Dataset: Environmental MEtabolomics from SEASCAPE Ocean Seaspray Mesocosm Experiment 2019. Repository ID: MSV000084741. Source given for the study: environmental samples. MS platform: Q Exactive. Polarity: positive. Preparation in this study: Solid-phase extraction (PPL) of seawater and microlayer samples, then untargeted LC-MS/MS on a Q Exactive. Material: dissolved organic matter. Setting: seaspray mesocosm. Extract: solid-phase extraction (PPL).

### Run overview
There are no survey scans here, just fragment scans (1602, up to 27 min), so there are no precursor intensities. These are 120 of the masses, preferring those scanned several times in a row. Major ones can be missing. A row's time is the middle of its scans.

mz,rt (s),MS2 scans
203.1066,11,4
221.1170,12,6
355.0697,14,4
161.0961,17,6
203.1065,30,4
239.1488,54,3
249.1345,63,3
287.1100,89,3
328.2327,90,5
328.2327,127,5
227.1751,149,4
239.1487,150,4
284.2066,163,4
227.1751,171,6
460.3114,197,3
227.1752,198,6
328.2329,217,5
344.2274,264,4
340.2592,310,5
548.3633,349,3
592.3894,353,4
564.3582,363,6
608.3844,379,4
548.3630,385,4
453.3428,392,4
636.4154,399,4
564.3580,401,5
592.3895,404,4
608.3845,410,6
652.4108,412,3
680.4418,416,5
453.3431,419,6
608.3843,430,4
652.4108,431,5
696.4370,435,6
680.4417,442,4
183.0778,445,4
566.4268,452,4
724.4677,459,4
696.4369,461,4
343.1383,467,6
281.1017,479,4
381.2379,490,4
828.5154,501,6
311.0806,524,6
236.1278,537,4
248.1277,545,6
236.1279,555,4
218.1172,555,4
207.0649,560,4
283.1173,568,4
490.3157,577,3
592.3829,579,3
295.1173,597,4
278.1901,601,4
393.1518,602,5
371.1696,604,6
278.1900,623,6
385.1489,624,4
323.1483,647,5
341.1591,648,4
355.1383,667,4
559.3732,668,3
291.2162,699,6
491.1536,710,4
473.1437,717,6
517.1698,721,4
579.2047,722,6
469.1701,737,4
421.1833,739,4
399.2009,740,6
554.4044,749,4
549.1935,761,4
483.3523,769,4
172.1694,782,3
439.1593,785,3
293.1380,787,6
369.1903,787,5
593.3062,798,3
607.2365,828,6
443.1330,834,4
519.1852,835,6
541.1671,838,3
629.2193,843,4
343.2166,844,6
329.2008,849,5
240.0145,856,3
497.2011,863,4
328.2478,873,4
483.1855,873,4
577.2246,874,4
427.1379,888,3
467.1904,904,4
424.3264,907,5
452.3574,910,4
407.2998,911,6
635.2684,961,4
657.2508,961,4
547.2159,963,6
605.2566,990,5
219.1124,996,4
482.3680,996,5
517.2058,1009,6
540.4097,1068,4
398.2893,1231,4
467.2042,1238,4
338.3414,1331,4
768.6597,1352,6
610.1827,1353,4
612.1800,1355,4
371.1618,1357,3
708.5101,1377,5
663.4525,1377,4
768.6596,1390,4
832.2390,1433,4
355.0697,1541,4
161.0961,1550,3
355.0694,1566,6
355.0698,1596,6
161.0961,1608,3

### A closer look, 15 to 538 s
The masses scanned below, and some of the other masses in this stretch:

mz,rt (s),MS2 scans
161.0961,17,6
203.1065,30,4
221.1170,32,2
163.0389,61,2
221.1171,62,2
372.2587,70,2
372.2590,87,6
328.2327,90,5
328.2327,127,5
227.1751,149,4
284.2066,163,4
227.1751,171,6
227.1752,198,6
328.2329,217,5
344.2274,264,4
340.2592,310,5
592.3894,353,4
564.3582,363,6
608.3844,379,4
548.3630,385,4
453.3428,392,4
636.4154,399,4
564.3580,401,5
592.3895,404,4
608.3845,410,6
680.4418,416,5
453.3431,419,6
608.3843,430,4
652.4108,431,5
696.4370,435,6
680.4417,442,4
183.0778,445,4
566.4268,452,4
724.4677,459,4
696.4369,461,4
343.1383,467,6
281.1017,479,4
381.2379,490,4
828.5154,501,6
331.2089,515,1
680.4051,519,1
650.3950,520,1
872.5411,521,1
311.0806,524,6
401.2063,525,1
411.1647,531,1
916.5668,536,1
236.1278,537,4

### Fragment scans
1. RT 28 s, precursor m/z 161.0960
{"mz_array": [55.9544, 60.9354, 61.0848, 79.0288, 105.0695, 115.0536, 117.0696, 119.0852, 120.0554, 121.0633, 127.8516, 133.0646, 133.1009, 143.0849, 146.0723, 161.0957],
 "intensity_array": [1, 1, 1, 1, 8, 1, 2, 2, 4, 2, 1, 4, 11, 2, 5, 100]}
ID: Composition C11H13O+; not identified further.
Peaks:
  161.0957: precursor
  146.0723: C10H10O+•
  143.0849: C11H11+ (loss of H2O)
  133.1009: C10H13+ (loss of CO)
  133.0646: C9H9O+ (loss of C2H4)
  119.0852: C9H11+ (loss of C2H2O)
  117.0696: C9H9+ (loss of C2H4O)
  115.0536: C9H7+ (loss of C2H6O)
  105.0695: C8H9+ (loss of C3H4O)

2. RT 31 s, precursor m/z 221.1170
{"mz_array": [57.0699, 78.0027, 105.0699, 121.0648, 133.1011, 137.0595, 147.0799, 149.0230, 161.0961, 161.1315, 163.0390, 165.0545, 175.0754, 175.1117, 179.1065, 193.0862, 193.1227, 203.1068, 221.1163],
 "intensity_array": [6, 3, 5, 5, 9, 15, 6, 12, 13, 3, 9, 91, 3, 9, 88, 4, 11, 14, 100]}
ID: Composition C13H17O3+; not identified further.
Peaks:
  221.1163: precursor
  203.1068: C13H15O2+ (loss of H2O)
  193.1227: C12H17O2+ (loss of CO)
  193.0862: C11H13O3+ (loss of C2H4)
  179.1065: C11H15O2+ (loss of C2H2O)
  175.1117: C12H15O+ (loss of CH2O2)
  165.0545: C9H9O3+ (loss of C4H8)
  163.0390: C9H7O3+ (loss of C4H10)
  161.0961: C11H13O+ (loss of C2H4O2)
  149.0230: C8H5O3+ (loss of C5H12)
  147.0799: C10H11O+ (loss of C3H6O2)
  137.0595: C8H9O2+ (loss of C5H8O)
  133.1011: C10H13+ (loss of C3H4O3)
  121.0648: C8H9O+ (loss of C5H8O2)
  105.0699: C8H9+ (loss of C5H8O3)
  57.0699: C4H9+ (loss of C9H8O3)

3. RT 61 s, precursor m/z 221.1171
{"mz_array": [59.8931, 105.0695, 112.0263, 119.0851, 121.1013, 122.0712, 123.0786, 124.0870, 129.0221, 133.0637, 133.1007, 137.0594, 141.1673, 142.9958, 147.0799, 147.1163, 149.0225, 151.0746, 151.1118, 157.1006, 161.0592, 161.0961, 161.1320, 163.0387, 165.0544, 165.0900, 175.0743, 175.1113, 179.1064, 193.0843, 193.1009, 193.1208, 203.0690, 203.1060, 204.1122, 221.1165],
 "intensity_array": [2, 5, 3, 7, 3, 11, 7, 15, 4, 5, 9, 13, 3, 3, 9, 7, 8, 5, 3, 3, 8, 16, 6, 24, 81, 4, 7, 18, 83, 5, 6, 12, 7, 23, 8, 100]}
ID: Composition C13H17O3+; not identified further.
Peaks:
  221.1165: precursor
  203.1060: C13H15O2+ (loss of H2O)
  179.1064: C11H15O2+ (loss of C2H2O)
  175.1113: C12H15O+ (loss of CH2O2)
  175.0743: C11H11O2+ (loss of C2H6O)
  165.0900: C10H13O2+ (loss of C3H4O)
  165.0544: C9H9O3+ (loss of C4H8)
  163.0387: C9H7O3+ (loss of C4H10)
  161.0961: C11H13O+ (loss of C2H4O2)
  161.0592: C10H9O2+ (loss of C3H8O)
  157.1006: C12H13+ (loss of CH2O2 + H2O)
  151.0746: C9H11O2+ (loss of C4H6O)
  149.0225: C8H5O3+ (loss of C5H12)
  147.1163: C11H15+ (loss of C2H2O3)
  147.0799: C10H11O+ (loss of C3H6O2)
  137.0594: C8H9O2+ (loss of C5H8O)
  133.1007: C10H13+ (loss of C3H4O3)
  133.0637: C9H9O+ (loss of C4H8O2)
  119.0851: C9H11+ (loss of C4H6O3)
  105.0695: C8H9+ (loss of C5H8O3)

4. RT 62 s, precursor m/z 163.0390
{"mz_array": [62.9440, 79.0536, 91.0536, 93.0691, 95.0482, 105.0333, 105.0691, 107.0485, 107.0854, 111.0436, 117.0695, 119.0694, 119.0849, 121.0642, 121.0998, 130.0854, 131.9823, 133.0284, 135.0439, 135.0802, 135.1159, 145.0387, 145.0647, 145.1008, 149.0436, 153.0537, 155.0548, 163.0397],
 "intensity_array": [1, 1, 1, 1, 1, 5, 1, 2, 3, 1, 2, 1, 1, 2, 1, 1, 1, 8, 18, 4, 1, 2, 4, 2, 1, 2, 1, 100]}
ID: Likely formula C9H6O3 ([M+H]+, ion C9H7O3+).
Structure candidates for C9H6O3 [M+H]+, most likely first:
  4-Methylphthalic anhydride, Cc1ccc2c(c1)C(=O)OC2=O (0.21)
  something else (0.79)
Peaks:
  163.0397: precursor
  135.0439: C8H7O2+ (loss of CO)
  133.0284: C8H5O2+ (loss of CH2O)
  107.0485: C7H7O+ (loss of C2O2)
  105.0333: C7H5O+ (loss of C2H2O2)
  79.0536: C6H7+ (loss of C3O3)

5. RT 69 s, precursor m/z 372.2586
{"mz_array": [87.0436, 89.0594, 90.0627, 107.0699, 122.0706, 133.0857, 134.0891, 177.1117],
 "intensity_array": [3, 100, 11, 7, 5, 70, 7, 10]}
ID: Likely formula C16H34O8 ([M+NH4]+, ion C16H38NO8+).
Peaks:
  177.1117: C8H17O4+
  133.0857: C6H13O3+
  107.0699: C4H11O3+
  89.0594: C4H9O2+

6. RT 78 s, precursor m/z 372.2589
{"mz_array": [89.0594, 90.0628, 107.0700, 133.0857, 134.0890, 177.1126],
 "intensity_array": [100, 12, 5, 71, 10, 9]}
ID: Likely formula C16H34O8 ([M+NH4]+, ion C16H38NO8+).
Peaks:
  177.1126: C8H17O4+
  133.0857: C6H13O3+
  107.0700: C4H11O3+
  89.0594: C4H9O2+

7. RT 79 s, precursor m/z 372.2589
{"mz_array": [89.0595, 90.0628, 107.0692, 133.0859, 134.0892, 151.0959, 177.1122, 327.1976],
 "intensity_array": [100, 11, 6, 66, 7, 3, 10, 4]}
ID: Likely formula C16H34O8 ([M+NH4]+, ion C16H38NO8+).
Peaks:
  177.1122: C8H17O4+
  133.0859: C6H13O3+
  107.0692: C4H11O3+
  89.0595: C4H9O2+

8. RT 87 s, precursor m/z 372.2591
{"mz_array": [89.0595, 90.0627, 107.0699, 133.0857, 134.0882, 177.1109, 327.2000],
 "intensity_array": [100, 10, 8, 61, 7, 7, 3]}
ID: Likely formula C16H34O8 ([M+NH4]+, ion C16H38NO8+).
Peaks:
  177.1109: C8H17O4+
  133.0857: C6H13O3+
  107.0699: C4H11O3+
  89.0595: C4H9O2+

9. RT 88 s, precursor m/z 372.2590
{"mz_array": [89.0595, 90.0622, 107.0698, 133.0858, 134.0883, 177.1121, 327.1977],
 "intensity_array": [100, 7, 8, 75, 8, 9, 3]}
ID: Likely formula C16H34O8 ([M+NH4]+, ion C16H38NO8+).
Peaks:
  177.1121: C8H17O4+
  133.0858: C6H13O3+
  107.0698: C4H11O3+
  89.0595: C4H9O2+

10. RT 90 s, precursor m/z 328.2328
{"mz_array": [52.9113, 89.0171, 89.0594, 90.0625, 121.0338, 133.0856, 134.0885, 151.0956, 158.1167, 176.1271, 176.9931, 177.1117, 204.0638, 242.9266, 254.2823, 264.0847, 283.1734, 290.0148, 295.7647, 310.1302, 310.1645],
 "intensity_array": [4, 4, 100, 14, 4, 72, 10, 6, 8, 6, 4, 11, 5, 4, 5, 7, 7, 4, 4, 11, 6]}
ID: Likely formula C14H30O7 ([M+NH4]+, ion C14H34NO7+). Class: Organooxygen compounds.
Structure candidates for C14H30O7 [M+NH4]+, most likely first:
  CCOCCOCCOCCOCCOCCOCCO (0.48)
  CCC(O)COCCOCCOCCOCCOCCO (0.03)
  something else (0.49)
Peaks:
  177.1117: C8H17O4+
  176.1271: C8H18NO3+
  158.1167: C8H16NO2+
  151.0956: C6H15O4+ (loss of C8H19NO3)
  133.0856: C6H13O3+
  89.0594: C4H9O2+

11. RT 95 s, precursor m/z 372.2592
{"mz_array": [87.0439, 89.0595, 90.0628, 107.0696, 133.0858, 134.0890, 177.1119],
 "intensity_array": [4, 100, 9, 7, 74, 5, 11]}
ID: Likely formula C16H34O8 ([M+NH4]+, ion C16H38NO8+).
Peaks:
  177.1119: C8H17O4+
  133.0858: C6H13O3+
  107.0696: C4H11O3+
  89.0595: C4H9O2+

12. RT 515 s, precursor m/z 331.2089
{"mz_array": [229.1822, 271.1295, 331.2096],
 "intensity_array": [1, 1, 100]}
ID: Composition C15H32NaO6+; not identified further. Another ion of the same compound would help confirm this.

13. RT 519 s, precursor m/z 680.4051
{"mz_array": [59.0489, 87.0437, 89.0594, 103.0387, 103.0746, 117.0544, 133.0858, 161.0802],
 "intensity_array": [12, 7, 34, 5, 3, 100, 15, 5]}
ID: [M+NH4]+ of C29H58O16; best candidate, uncertain: COC(=O)COCCOCCOCCOCCOCCOCCOCCOCCOCCOCCOCCOCCOCCO.
Structure candidates for C29H58O16 [M+NH4]+, most likely first:
  COC(=O)COCCOCCOCCOCCOCCOCCOCCOCCOCCOCCOCCOCCOCCO (0.68)
  O=C(O)CCOCCOCCOCCOCCOCCOCCOCCOCCOCCOCCOCCOCCOCCO (0.03)
  something else (0.29)
Peaks:
  161.0802: C7H13O4+
  133.0858: C6H13O3+
  117.0544: C5H9O3+
  103.0387: C4H7O3+
  89.0594: C4H9O2+
  87.0437: C4H7O2+
  59.0489: C3H7O+

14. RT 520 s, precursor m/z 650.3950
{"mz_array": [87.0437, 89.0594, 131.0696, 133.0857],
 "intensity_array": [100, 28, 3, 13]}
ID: [M+NH4]+ of C28H56O15, probably CC(=O)OCCOCCOCCOCCOCCOCCOCCOCCOCCOCCOCCOCCOCCO.
Structure candidates for C28H56O15 [M+NH4]+, most likely first:
  CC(=O)OCCOCCOCCOCCOCCOCCOCCOCCOCCOCCOCCOCCOCCO (0.75)
  something else (0.25)
Peaks:
  133.0857: C6H13O3+
  89.0594: C4H9O2+
  87.0437: C4H7O2+

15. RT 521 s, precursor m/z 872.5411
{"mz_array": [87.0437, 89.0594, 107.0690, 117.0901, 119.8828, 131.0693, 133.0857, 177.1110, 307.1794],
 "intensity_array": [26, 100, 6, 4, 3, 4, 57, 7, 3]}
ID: [M+NH4]+ of C38H78O20, probably OCCOCCOCCOCCOCCOCCOCCOCCOCCOCCOCCOCCOCCOCCOCCOCCOCCOCCOCCO.
Structure candidates for C38H78O20 [M+NH4]+, most likely first:
  OCCOCCOCCOCCOCCOCCOCCOCCOCCOCCOCCOCCOCCOCCOCCOCCOCCOCCOCCO (0.72)
  something else (0.28)
Peaks:
  177.1110: C8H17O4+ from *CCOCCOCCOCCO
  133.0857: C6H13O3+ from *CCOCCOCCO
  131.0693: C6H11O3+
  117.0901: C6H13O2+
  89.0594: C4H9O2+ from *CCOCCO
  87.0437: C4H7O2+

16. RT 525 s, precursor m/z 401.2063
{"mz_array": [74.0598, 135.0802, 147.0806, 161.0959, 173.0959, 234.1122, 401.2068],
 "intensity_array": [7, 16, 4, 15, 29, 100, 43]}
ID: Likely formula C22H28N2O5 ([M+H]+, ion C22H29N2O5+).
Structure candidates for C22H28N2O5 [M+H]+, most likely first:
  CC(Cc1ccc(OCC2CNC(=O)O2)cc1)NCC(O)COc1ccccc1 (in silico) (0.20)
  something else (0.80)
Peaks:
  401.2068: precursor
  234.1122: C13H16NO3+ (loss of C9H13NO2)
  173.0959: C12H13O+
  161.0959: C11H13O+
  135.0802: C9H11O+
  74.0598: C3H8NO+

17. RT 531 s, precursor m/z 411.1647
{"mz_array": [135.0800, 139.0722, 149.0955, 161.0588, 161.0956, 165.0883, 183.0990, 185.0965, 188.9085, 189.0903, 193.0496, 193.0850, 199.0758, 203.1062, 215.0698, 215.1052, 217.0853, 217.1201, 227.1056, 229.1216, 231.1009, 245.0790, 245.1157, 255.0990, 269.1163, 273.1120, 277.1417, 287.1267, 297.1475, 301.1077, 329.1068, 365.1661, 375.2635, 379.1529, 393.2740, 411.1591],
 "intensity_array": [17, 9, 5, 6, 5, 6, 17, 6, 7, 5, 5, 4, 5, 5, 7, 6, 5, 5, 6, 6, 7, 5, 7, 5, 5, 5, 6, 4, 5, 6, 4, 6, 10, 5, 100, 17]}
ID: Tentative composition C20H27O9+. Another ion of the same compound would help confirm this.

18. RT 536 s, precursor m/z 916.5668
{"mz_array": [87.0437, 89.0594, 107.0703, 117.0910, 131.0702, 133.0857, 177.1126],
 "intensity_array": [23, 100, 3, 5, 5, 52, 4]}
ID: [M+NH4]+ of C40H82O21, probably OCCOCCOCCOCCOCCOCCOCCOCCOCCOCCOCCOCCOCCOCCOCCOCCOCCOCCOCCOCCO. Class: Organooxygen compounds.
Structure candidates for C40H82O21 [M+NH4]+, most likely first:
  OCCOCCOCCOCCOCCOCCOCCOCCOCCOCCOCCOCCOCCOCCOCCOCCOCCOCCOCCOCCO (0.77)
  something else (0.23)
Peaks:
  177.1126: C8H17O4+ from *CCOCCOCCOCCO
  133.0857: C6H13O3+ from *CCOCCOCCO
  131.0702: C6H11O3+
  117.0910: C6H13O2+
  89.0594: C4H9O2+ from *CCOCCO
  87.0437: C4H7O2+

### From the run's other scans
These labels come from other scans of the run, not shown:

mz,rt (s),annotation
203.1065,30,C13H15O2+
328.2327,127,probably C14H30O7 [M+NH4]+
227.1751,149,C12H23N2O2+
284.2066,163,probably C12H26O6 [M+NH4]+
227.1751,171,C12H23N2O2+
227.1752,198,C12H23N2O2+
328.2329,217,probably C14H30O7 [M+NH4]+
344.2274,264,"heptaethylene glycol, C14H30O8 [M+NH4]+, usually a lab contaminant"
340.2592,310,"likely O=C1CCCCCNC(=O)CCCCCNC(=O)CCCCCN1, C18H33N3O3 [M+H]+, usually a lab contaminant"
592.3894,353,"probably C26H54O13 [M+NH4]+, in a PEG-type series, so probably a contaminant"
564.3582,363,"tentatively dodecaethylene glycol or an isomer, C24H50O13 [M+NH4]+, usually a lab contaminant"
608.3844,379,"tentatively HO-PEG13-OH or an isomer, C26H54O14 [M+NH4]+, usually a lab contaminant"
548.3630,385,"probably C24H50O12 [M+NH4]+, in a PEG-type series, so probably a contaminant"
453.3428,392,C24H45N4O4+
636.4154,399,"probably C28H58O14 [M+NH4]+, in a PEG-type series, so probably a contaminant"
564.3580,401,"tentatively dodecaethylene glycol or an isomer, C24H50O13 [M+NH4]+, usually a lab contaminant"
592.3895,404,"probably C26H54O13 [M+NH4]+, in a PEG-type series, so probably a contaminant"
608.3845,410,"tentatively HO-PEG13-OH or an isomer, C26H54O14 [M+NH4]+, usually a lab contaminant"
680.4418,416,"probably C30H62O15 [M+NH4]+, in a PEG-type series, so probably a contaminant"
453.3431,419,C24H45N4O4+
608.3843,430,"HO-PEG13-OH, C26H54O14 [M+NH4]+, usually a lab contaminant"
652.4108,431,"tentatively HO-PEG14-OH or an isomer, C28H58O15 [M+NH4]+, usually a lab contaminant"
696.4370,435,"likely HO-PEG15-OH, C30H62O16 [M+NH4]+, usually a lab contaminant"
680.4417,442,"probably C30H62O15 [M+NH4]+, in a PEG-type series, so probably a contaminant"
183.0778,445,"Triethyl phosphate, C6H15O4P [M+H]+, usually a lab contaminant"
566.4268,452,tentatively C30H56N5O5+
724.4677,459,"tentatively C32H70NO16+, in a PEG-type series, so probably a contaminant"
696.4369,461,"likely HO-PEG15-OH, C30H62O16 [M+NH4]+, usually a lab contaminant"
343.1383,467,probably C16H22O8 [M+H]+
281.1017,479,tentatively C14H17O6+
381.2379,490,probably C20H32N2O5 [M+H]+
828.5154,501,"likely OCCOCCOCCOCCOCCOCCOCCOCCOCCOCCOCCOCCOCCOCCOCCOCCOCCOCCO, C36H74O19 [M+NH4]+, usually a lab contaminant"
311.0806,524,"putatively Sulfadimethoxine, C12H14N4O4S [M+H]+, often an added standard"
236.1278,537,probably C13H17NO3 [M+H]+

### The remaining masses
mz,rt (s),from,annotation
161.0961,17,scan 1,C11H13O+
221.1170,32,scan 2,C13H17O3+
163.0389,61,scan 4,probably C9H6O3 [M+H]+
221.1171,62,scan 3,C13H17O3+
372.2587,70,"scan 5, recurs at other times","probably C16H34O8 [M+NH4]+ (perhaps background, or a peak's tail)"
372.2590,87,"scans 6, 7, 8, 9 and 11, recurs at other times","probably C16H34O8 [M+NH4]+ (perhaps background, or a peak's tail)"
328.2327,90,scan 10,probably C14H30O7 [M+NH4]+
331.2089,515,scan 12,probably C15H32NaO6+
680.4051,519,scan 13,"tentatively COC(=O)COCCOCCOCCOCCOCCOCCOCCOCCOCCOCCOCCOCCOCCO, C29H58O16 [M+NH4]+, usually a lab contaminant"
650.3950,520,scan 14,"likely CC(=O)OCCOCCOCCOCCOCCOCCOCCOCCOCCOCCOCCOCCOCCO, C28H56O15 [M+NH4]+, usually a lab contaminant"
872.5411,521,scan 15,"likely OCCOCCOCCOCCOCCOCCOCCOCCOCCOCCOCCOCCOCCOCCOCCOCCOCCOCCOCCO, C38H78O20 [M+NH4]+, usually a lab contaminant"
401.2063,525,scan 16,probably C22H28N2O5 [M+H]+
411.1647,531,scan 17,tentatively C20H27O9+
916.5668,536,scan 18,"likely OCCOCCOCCOCCOCCOCCOCCOCCOCCOCCOCCOCCOCCOCCOCCOCCOCCOCCOCCOCCO, C40H82O21 [M+NH4]+, usually a lab contaminant"